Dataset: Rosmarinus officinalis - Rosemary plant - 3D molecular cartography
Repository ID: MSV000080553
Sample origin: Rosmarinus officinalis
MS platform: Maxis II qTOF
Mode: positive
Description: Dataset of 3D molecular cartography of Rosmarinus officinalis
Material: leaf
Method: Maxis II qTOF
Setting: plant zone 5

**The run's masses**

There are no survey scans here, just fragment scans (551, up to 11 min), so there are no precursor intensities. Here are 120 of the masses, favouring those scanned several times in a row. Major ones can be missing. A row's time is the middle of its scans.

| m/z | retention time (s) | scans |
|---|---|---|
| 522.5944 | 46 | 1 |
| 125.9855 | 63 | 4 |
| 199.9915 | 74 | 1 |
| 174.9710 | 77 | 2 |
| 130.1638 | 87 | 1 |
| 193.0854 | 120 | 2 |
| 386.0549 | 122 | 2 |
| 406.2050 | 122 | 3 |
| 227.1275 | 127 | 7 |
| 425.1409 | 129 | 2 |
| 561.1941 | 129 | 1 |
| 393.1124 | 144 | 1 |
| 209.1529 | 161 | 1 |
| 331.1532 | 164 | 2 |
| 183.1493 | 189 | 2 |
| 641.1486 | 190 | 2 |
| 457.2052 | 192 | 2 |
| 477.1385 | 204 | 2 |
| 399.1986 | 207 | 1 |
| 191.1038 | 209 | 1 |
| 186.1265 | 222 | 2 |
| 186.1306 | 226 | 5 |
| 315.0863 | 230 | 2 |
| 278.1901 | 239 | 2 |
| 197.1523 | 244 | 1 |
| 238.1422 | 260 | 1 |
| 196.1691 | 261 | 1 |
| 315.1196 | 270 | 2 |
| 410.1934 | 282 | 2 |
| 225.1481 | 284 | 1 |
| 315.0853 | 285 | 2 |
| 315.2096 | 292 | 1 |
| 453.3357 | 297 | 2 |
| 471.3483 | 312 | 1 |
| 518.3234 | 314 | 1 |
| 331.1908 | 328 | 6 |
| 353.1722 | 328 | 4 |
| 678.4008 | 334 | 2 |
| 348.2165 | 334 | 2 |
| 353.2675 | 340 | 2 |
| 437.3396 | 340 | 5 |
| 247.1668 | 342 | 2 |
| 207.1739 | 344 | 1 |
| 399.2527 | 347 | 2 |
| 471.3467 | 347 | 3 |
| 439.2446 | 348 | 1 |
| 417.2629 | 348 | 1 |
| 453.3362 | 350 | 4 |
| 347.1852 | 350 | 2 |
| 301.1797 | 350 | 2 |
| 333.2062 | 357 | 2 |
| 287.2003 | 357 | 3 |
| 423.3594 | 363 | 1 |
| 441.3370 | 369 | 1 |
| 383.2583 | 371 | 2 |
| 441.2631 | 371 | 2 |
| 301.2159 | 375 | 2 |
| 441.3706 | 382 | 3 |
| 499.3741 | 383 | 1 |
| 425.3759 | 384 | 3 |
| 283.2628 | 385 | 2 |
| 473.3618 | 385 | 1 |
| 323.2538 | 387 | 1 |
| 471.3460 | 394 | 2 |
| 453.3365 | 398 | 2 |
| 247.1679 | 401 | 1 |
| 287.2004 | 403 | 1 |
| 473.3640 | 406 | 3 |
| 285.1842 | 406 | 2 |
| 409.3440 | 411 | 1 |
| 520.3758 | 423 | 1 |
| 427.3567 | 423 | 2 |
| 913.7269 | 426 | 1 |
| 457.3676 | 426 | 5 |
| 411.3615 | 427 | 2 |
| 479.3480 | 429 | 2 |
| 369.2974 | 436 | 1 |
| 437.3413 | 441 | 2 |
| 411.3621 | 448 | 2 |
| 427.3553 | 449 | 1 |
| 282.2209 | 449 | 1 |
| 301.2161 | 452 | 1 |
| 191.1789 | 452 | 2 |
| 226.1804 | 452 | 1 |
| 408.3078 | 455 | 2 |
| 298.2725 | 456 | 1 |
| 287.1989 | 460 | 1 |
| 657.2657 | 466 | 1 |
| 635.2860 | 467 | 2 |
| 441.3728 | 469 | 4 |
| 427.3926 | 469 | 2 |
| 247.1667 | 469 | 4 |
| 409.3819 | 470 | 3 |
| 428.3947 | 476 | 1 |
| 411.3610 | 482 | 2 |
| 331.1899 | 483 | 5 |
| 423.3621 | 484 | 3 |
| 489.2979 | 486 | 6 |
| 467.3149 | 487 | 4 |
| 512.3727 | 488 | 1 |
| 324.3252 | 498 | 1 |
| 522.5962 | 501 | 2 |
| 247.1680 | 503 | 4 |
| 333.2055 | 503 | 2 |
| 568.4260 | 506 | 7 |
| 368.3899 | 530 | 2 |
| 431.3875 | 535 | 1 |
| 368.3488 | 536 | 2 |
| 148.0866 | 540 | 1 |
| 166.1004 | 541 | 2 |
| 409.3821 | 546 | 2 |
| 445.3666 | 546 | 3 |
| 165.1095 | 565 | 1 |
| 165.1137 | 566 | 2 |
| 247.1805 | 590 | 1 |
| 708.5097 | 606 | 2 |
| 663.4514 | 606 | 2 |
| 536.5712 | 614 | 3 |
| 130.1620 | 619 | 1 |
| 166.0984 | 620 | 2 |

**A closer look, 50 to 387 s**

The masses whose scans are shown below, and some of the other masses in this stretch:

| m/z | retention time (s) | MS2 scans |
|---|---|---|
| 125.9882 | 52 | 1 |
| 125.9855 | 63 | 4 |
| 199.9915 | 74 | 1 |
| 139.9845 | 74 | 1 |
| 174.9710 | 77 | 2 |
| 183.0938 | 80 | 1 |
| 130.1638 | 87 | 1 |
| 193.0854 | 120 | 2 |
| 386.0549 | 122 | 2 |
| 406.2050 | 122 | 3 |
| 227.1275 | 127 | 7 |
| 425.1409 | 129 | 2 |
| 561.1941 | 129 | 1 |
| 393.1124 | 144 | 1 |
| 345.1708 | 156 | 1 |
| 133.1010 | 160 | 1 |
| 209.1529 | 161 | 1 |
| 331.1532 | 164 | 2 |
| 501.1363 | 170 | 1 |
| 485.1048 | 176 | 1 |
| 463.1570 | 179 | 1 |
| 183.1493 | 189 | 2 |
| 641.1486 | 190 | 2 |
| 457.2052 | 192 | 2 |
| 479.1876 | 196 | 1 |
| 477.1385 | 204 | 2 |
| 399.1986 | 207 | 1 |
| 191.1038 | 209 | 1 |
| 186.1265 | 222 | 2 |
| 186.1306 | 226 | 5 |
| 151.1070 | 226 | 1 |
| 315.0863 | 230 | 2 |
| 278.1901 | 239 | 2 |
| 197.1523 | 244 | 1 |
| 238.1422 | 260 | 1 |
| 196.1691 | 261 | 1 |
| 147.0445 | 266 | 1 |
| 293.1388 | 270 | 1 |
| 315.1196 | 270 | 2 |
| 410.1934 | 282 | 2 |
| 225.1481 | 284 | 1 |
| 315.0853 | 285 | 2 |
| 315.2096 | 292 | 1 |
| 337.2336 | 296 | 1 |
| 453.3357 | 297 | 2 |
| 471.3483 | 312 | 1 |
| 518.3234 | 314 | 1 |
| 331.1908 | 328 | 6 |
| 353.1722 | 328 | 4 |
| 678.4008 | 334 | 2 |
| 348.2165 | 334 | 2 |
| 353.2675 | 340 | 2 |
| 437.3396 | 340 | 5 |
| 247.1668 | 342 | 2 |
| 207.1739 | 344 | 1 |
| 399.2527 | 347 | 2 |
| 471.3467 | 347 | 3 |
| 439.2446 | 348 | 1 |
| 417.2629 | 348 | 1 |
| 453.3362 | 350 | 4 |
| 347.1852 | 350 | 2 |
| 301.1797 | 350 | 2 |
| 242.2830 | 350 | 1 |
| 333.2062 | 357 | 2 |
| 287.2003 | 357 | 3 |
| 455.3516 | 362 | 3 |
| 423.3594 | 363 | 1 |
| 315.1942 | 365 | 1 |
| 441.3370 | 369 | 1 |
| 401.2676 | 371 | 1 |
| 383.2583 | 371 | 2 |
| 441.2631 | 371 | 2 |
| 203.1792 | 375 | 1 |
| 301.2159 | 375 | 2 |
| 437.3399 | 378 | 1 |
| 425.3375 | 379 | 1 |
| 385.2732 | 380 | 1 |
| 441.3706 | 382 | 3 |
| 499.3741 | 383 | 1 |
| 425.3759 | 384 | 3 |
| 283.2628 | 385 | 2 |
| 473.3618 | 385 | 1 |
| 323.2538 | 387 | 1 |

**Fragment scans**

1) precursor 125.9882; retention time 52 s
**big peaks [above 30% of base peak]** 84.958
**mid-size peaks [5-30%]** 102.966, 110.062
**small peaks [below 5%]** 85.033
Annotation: Reads as inorganic or metal-containing ion. Estimated probability 0.80.

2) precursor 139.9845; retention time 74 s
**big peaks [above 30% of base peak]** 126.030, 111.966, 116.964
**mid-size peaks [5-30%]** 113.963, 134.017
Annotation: Reads as inorganic or metal-containing ion. Estimated probability 0.65.

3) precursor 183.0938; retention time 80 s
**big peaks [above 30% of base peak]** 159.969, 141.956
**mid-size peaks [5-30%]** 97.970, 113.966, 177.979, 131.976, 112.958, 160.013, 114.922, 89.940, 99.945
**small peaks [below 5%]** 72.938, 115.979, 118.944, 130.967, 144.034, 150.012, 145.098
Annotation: Reads as inorganic or metal-containing ion. Estimated probability 0.80.

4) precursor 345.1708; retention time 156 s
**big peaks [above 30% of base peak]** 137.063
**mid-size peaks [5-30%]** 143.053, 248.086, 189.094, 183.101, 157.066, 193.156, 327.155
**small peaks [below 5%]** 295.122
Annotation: Best ion formula, uncertain: C20H25O5+. Some main peaks are unassigned, so the spectrum may be mixed.

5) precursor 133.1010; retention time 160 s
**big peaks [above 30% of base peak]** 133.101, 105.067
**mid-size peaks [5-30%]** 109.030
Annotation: Composition C10H13+; not identified further. Possibly formed in the source.

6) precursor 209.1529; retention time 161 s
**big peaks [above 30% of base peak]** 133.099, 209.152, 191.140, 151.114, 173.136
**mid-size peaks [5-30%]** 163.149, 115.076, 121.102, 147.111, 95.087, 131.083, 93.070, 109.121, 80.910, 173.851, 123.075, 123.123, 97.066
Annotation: Composition C13H21O2+; not identified further. This scan alone may not settle the call. Some main peaks are unassigned, so the spectrum may be mixed.

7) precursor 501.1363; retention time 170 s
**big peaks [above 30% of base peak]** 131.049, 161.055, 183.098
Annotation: Best ion formula, uncertain: C23H26NaO11+. Estimated probability 0.81.
Peaks:
- 183.098 C8H16NaO3+
- 131.049 C9H7O+
Chance of each structure for C23H26O11 [M+Na]+:
- CC(=O)OC1OC(COC(=O)C=Cc2ccccc2)C(OC(C)=O)C(OC(C)=O)C1OC(C)=O (27%)
- CC(=O)OCC1OC(OC(=O)C=Cc2ccccc2)C(OC(C)=O)C(OC(C)=O)C1OC(C)=O (6%)
- not listed (67%)

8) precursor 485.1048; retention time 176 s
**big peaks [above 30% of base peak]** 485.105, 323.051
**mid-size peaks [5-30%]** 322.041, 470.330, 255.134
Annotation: [M+Na]+ of C22H22O11; a weak lead is Tectoridin, COc1c(OC2OC(CO)C(O)C(O)C2O)cc2occ(-c3ccc(O)cc3)c(=O)c2c1O or something close to it. Estimated probability 0.52.
Peaks:
- 485.105 precursor
- 323.051 C16H12NaO6+
Chance of each structure for C22H22O11 [M+Na]+:
- Tectoridin, COc1c(OC2OC(CO)C(O)C(O)C2O)cc2occ(-c3ccc(O)cc3)c(=O)c2c1O (34%)
- Homoplantaginin, COc1c(OC2OC(CO)C(O)C(O)C2O)cc2oc(-c3ccc(O)cc3)cc(=O)c2c1O (9%)
- COc1cc(OC2OC(CO)C(O)C(O)C2O)c2c(=O)c(O)c(-c3ccc(O)cc3)oc2c1 (5%)
- COc1cc(O)c2c(=O)c(-c3ccc(O)cc3OC3OC(CO)C(O)C(O)C3O)coc2c1 (3%)
- not listed (49%)

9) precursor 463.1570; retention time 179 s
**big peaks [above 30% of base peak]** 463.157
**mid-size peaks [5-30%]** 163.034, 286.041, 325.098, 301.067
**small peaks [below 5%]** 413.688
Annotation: Tentative formulas, best first: C18H27N2O12+ 0.11.

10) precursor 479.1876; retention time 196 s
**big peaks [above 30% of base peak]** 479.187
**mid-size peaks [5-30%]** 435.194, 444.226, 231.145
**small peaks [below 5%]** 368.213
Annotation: Composition C22H32NaO10+; not identified further. This scan alone may not settle the call.

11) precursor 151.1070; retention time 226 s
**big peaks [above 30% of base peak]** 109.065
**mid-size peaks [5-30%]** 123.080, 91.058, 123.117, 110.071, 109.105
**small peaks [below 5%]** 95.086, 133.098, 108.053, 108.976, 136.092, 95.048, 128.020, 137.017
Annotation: Not annotated.

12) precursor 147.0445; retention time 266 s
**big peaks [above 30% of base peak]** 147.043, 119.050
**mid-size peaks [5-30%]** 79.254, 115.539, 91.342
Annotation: Best ion formula, uncertain: C9H7O2+. This scan alone may not settle the call.

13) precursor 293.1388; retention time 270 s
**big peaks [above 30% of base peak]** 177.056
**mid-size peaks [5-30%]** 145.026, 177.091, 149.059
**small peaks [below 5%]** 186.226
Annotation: Best ion formula, uncertain: C16H21O5+.

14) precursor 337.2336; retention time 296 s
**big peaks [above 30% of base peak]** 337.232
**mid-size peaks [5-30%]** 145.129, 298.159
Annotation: Best ion formula, uncertain: C18H34NaO4+. This ion alone may not settle the call.

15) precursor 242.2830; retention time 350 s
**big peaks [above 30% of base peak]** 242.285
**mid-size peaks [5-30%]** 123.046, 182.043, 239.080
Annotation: Best ion formula, uncertain: C16H36N+.

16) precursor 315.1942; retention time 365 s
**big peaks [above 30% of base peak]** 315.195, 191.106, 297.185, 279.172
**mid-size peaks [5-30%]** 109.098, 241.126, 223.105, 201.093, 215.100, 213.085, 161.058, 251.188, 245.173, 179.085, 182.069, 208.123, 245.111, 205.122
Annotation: Best ion formula, uncertain: C20H27O3+. Some main peaks are unassigned, so the spectrum may be mixed.

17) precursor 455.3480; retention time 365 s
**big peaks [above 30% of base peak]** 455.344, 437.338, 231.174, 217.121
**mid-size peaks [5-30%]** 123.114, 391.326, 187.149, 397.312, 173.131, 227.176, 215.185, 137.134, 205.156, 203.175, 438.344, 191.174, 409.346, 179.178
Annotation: Precursor loses H2O to 437.338.

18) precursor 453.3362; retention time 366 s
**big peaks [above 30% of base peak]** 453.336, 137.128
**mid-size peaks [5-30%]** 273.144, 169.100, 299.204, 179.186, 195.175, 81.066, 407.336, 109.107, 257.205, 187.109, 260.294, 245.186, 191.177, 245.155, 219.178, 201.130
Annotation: Best ion formula, uncertain: C30H45O3+. Some main peaks are unassigned, so the spectrum may be mixed.

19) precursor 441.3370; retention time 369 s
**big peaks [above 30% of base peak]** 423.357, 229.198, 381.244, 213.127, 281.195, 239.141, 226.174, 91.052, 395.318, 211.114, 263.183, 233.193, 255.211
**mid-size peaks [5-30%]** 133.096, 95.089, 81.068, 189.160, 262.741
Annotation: Best ion formula, uncertain: C29H45O3+. The call may need more than this one scan. Some main peaks are unassigned, so the spectrum may be mixed.

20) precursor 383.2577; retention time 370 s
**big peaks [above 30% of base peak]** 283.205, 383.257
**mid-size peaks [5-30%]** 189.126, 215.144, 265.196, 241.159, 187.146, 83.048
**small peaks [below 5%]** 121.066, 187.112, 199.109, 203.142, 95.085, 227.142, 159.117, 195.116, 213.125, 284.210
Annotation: Best ion formula, uncertain: C25H35O3+. Estimated probability 0.82.
Peaks:
- 383.257 precursor
- 283.205 C20H27O+
- 265.196 C20H25+
- 241.159 C17H21O+
- 203.142 C14H19O+
- 187.112 C13H15O+

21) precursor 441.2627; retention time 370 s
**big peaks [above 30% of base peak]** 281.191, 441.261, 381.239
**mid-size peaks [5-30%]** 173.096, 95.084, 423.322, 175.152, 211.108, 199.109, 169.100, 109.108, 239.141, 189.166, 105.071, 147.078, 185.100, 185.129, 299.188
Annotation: Best ion formula, uncertain: C27H37O5+. Estimated probability 0.85.
Peaks:
- 441.261 precursor
- 281.191 C20H25O+
- 173.096 C12H13O+
- 169.100 C13H13+

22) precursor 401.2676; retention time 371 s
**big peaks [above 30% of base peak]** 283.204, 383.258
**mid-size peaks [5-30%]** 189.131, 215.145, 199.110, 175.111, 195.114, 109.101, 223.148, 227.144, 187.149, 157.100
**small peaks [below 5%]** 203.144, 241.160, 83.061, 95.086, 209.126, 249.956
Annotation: Best ion formula, uncertain: C25H37O4+. This scan alone may not settle the call. Estimated probability 0.88.
Peaks:
- 383.258 C25H35O3+
- 283.204 C20H27O+
- 223.148 C17H19+
- 175.111 C12H15O+
- 157.100 C12H13+
- 109.101 C8H13+

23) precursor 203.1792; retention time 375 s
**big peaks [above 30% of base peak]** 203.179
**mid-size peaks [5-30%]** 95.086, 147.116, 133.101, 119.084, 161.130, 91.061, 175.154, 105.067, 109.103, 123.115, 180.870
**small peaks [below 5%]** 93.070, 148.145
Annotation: Likely formula C15H24O ([M+H-H2O]+, ion C15H23+). This scan alone may not settle the call. Estimated probability 0.88.
Peaks:
- 203.179 precursor
- 147.116 C11H15+
- 133.101 C10H13+
- 119.084 C9H11+
- 95.086 C7H11+
- 93.070 C7H9+

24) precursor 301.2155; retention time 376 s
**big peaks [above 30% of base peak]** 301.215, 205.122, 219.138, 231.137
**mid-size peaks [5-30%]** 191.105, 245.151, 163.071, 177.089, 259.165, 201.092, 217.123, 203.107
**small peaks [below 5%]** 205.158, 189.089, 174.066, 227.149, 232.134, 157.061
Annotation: Best ion formula, uncertain: C20H29O2+. Estimated probability 0.73.
Peaks:
- 301.215 precursor
- 231.137 C15H19O2+
- 219.138 C14H19O2+
- 205.158 C14H21O+
- 205.122 C13H17O2+
- 203.107 C13H15O2+
- 191.105 C12H15O2+

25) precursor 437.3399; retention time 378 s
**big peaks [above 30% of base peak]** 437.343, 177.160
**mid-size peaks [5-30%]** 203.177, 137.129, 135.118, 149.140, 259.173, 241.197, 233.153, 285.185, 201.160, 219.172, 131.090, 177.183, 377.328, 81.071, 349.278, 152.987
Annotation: Best ion formula, uncertain: C30H45O2+.

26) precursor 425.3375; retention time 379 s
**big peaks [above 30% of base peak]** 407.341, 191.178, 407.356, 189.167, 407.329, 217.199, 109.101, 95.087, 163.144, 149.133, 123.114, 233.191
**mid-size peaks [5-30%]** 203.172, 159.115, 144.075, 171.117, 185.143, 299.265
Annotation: By mass alone: 171.117 C13H15+, 109.101 C8H13+.

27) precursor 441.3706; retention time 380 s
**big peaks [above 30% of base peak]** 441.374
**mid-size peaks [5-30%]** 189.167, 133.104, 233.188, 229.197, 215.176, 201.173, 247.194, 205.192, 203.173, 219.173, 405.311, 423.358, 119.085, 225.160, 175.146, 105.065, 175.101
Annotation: Best ion formula, uncertain: C30H49O2+.

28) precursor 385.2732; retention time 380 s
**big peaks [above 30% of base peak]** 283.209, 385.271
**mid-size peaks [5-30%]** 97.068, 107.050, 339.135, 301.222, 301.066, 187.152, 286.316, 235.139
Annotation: Best ion formula, uncertain: C25H37O3+. This scan alone may not settle the call. Some main peaks are unassigned, so the spectrum may be mixed.

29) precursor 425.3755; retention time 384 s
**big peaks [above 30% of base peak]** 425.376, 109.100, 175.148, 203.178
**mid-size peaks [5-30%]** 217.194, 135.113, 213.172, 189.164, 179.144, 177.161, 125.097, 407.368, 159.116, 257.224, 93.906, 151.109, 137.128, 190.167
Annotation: Best ion formula, uncertain: C30H49O+.

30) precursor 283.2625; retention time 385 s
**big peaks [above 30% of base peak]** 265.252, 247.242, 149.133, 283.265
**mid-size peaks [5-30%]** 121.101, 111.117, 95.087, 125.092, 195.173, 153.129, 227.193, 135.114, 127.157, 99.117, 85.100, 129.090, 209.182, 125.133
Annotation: Composition C18H35O2+; not identified further. This scan alone may not settle the call. Estimated probability 0.98.
Peaks:
- 283.265 precursor
- 265.252 C18H33O+
- 247.242 C18H31+
- 149.133 C11H17+
- 129.090 C7H13O2+
- 121.101 C9H13+
- 111.117 C8H15+
- 99.117 C7H15+

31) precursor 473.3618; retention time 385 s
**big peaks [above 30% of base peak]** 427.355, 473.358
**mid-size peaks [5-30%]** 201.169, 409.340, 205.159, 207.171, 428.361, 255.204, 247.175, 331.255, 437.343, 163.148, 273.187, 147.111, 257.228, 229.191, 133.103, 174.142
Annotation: Composition C30H49O4+; not identified further. This scan alone may not settle the call. Estimated probability 0.98.
Peaks:
- 473.358 precursor
- 427.355 C29H47O2+
- 205.159 C14H21O+
- 163.148 C12H19+
Chance of each structure for C30H48O4 [M+H]+:
- Maslinic acid, CC1(C)CCC2(C(=O)O)CCC3(C)C(=CCC4C5(C)CC(O)C(O)C(C)(C)C5CCC43C)C2C1 (9%)
- Hederagenin, CC1(C)CCC2(C(=O)O)CCC3(C)C(=CCC4C5(C)CCC(O)C(C)(CO)C5CCC43C)C2C1 (6%)
- Corosolic acid, CC1CCC2(C(=O)O)CCC3(C)C(=CCC4C5(C)CC(O)C(O)C(C)(C)C5CCC43C)C2C1C (4%)
- not listed (81%)

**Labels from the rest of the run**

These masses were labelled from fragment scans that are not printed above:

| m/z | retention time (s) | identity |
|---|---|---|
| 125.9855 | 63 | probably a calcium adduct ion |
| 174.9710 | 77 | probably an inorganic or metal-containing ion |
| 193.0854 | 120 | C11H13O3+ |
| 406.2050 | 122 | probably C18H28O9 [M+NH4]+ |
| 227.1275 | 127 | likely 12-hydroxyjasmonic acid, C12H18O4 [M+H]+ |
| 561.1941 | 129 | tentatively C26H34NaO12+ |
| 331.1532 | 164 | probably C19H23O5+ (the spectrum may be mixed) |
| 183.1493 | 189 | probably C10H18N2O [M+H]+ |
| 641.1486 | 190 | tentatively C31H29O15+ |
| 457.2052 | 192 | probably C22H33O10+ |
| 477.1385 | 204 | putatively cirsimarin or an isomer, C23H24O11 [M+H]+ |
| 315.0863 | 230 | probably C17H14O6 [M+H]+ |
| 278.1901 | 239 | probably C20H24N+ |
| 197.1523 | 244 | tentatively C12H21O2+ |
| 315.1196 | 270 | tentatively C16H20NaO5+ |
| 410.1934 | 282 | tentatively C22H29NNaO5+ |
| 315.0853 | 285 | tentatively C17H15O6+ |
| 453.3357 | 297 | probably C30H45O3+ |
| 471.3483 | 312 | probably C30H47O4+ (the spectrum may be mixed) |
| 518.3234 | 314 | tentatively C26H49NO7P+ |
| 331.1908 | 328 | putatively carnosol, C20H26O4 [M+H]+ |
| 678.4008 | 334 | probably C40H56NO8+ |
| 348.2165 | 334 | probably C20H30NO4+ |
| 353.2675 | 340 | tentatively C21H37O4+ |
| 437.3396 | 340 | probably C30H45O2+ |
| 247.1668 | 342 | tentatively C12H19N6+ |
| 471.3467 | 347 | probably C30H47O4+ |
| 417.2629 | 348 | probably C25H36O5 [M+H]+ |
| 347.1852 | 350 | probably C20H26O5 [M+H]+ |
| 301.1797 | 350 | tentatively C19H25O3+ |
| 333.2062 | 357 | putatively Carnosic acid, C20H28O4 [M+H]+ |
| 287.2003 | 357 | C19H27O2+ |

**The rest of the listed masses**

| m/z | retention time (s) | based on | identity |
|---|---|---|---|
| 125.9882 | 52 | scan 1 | probably an inorganic or metal-containing ion |
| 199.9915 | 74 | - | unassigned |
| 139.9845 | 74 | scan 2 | probably an inorganic or metal-containing ion |
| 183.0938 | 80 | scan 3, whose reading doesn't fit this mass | unassigned |
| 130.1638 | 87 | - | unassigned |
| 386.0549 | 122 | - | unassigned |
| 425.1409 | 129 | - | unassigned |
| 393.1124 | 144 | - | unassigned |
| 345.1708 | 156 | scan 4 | tentatively C20H25O5+ (the spectrum may be mixed) |
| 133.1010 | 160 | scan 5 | probably C10H13+ |
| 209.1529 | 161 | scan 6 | probably C13H21O2+ (the spectrum may be mixed) |
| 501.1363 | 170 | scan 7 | tentatively C23H26NaO11+ |
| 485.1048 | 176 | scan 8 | tentatively Tectoridin or an isomer, C22H22O11 [M+Na]+ |
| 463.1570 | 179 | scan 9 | unassigned |
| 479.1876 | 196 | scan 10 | probably C22H32NaO10+ |
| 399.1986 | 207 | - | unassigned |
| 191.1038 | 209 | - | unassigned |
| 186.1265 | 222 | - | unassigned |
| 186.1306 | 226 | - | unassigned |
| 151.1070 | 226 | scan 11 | unassigned |
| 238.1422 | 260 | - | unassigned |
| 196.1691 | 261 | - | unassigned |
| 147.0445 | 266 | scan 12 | tentatively C9H7O2+ |
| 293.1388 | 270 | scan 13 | tentatively C16H21O5+ |
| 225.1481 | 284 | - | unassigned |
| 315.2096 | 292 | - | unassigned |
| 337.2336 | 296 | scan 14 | tentatively C18H34NaO4+ |
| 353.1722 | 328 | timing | probably [M+Na]+ of the molecule that gives 331.1908 (putatively carnosol) |
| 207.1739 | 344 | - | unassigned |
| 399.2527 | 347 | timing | probably [M+H-H2O]+ of the molecule that gives 417.2629 (C25H36O5) |
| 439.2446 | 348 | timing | probably [M+Na]+ of the molecule that gives 417.2629 (C25H36O5) |
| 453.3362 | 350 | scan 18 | tentatively C30H45O3+ (the spectrum may be mixed) |
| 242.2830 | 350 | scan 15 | tentatively C16H36N+ |
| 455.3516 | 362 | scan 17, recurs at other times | unassigned (perhaps background, or a peak's tail) |
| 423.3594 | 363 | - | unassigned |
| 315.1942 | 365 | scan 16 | tentatively C20H27O3+ (the spectrum may be mixed) |
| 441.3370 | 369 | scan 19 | tentatively C29H45O3+ (the spectrum may be mixed) |
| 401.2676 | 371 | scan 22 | tentatively C25H37O4+ |
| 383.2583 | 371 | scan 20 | tentatively C25H35O3+ |
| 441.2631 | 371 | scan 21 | tentatively C27H37O5+ |
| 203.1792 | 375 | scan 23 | probably C15H24O [M+H-H2O]+ |
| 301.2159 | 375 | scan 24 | tentatively C20H29O2+ |
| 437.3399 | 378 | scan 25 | tentatively C30H45O2+ |
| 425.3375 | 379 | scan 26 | unassigned |
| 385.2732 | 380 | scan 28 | tentatively C25H37O3+ (the spectrum may be mixed) |
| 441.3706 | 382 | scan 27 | tentatively C30H49O2+ |
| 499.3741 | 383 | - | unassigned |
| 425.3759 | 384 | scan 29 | tentatively C30H49O+ |
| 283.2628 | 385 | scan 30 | probably C18H35O2+ |
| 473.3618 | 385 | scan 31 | probably C30H49O4+ |
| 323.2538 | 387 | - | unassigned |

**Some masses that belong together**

- At 328 s, 2 masses probably come from one molecule, putatively carnosol (C20H26O4): 331.1908 [M+H]+ and 353.1722 [M+Na]+.
- At 348 s, 3 masses probably come from one molecule, C25H36O5: 417.2629 [M+H]+, 439.2446 [M+Na]+ and 399.2527 [M+H-H2O]+.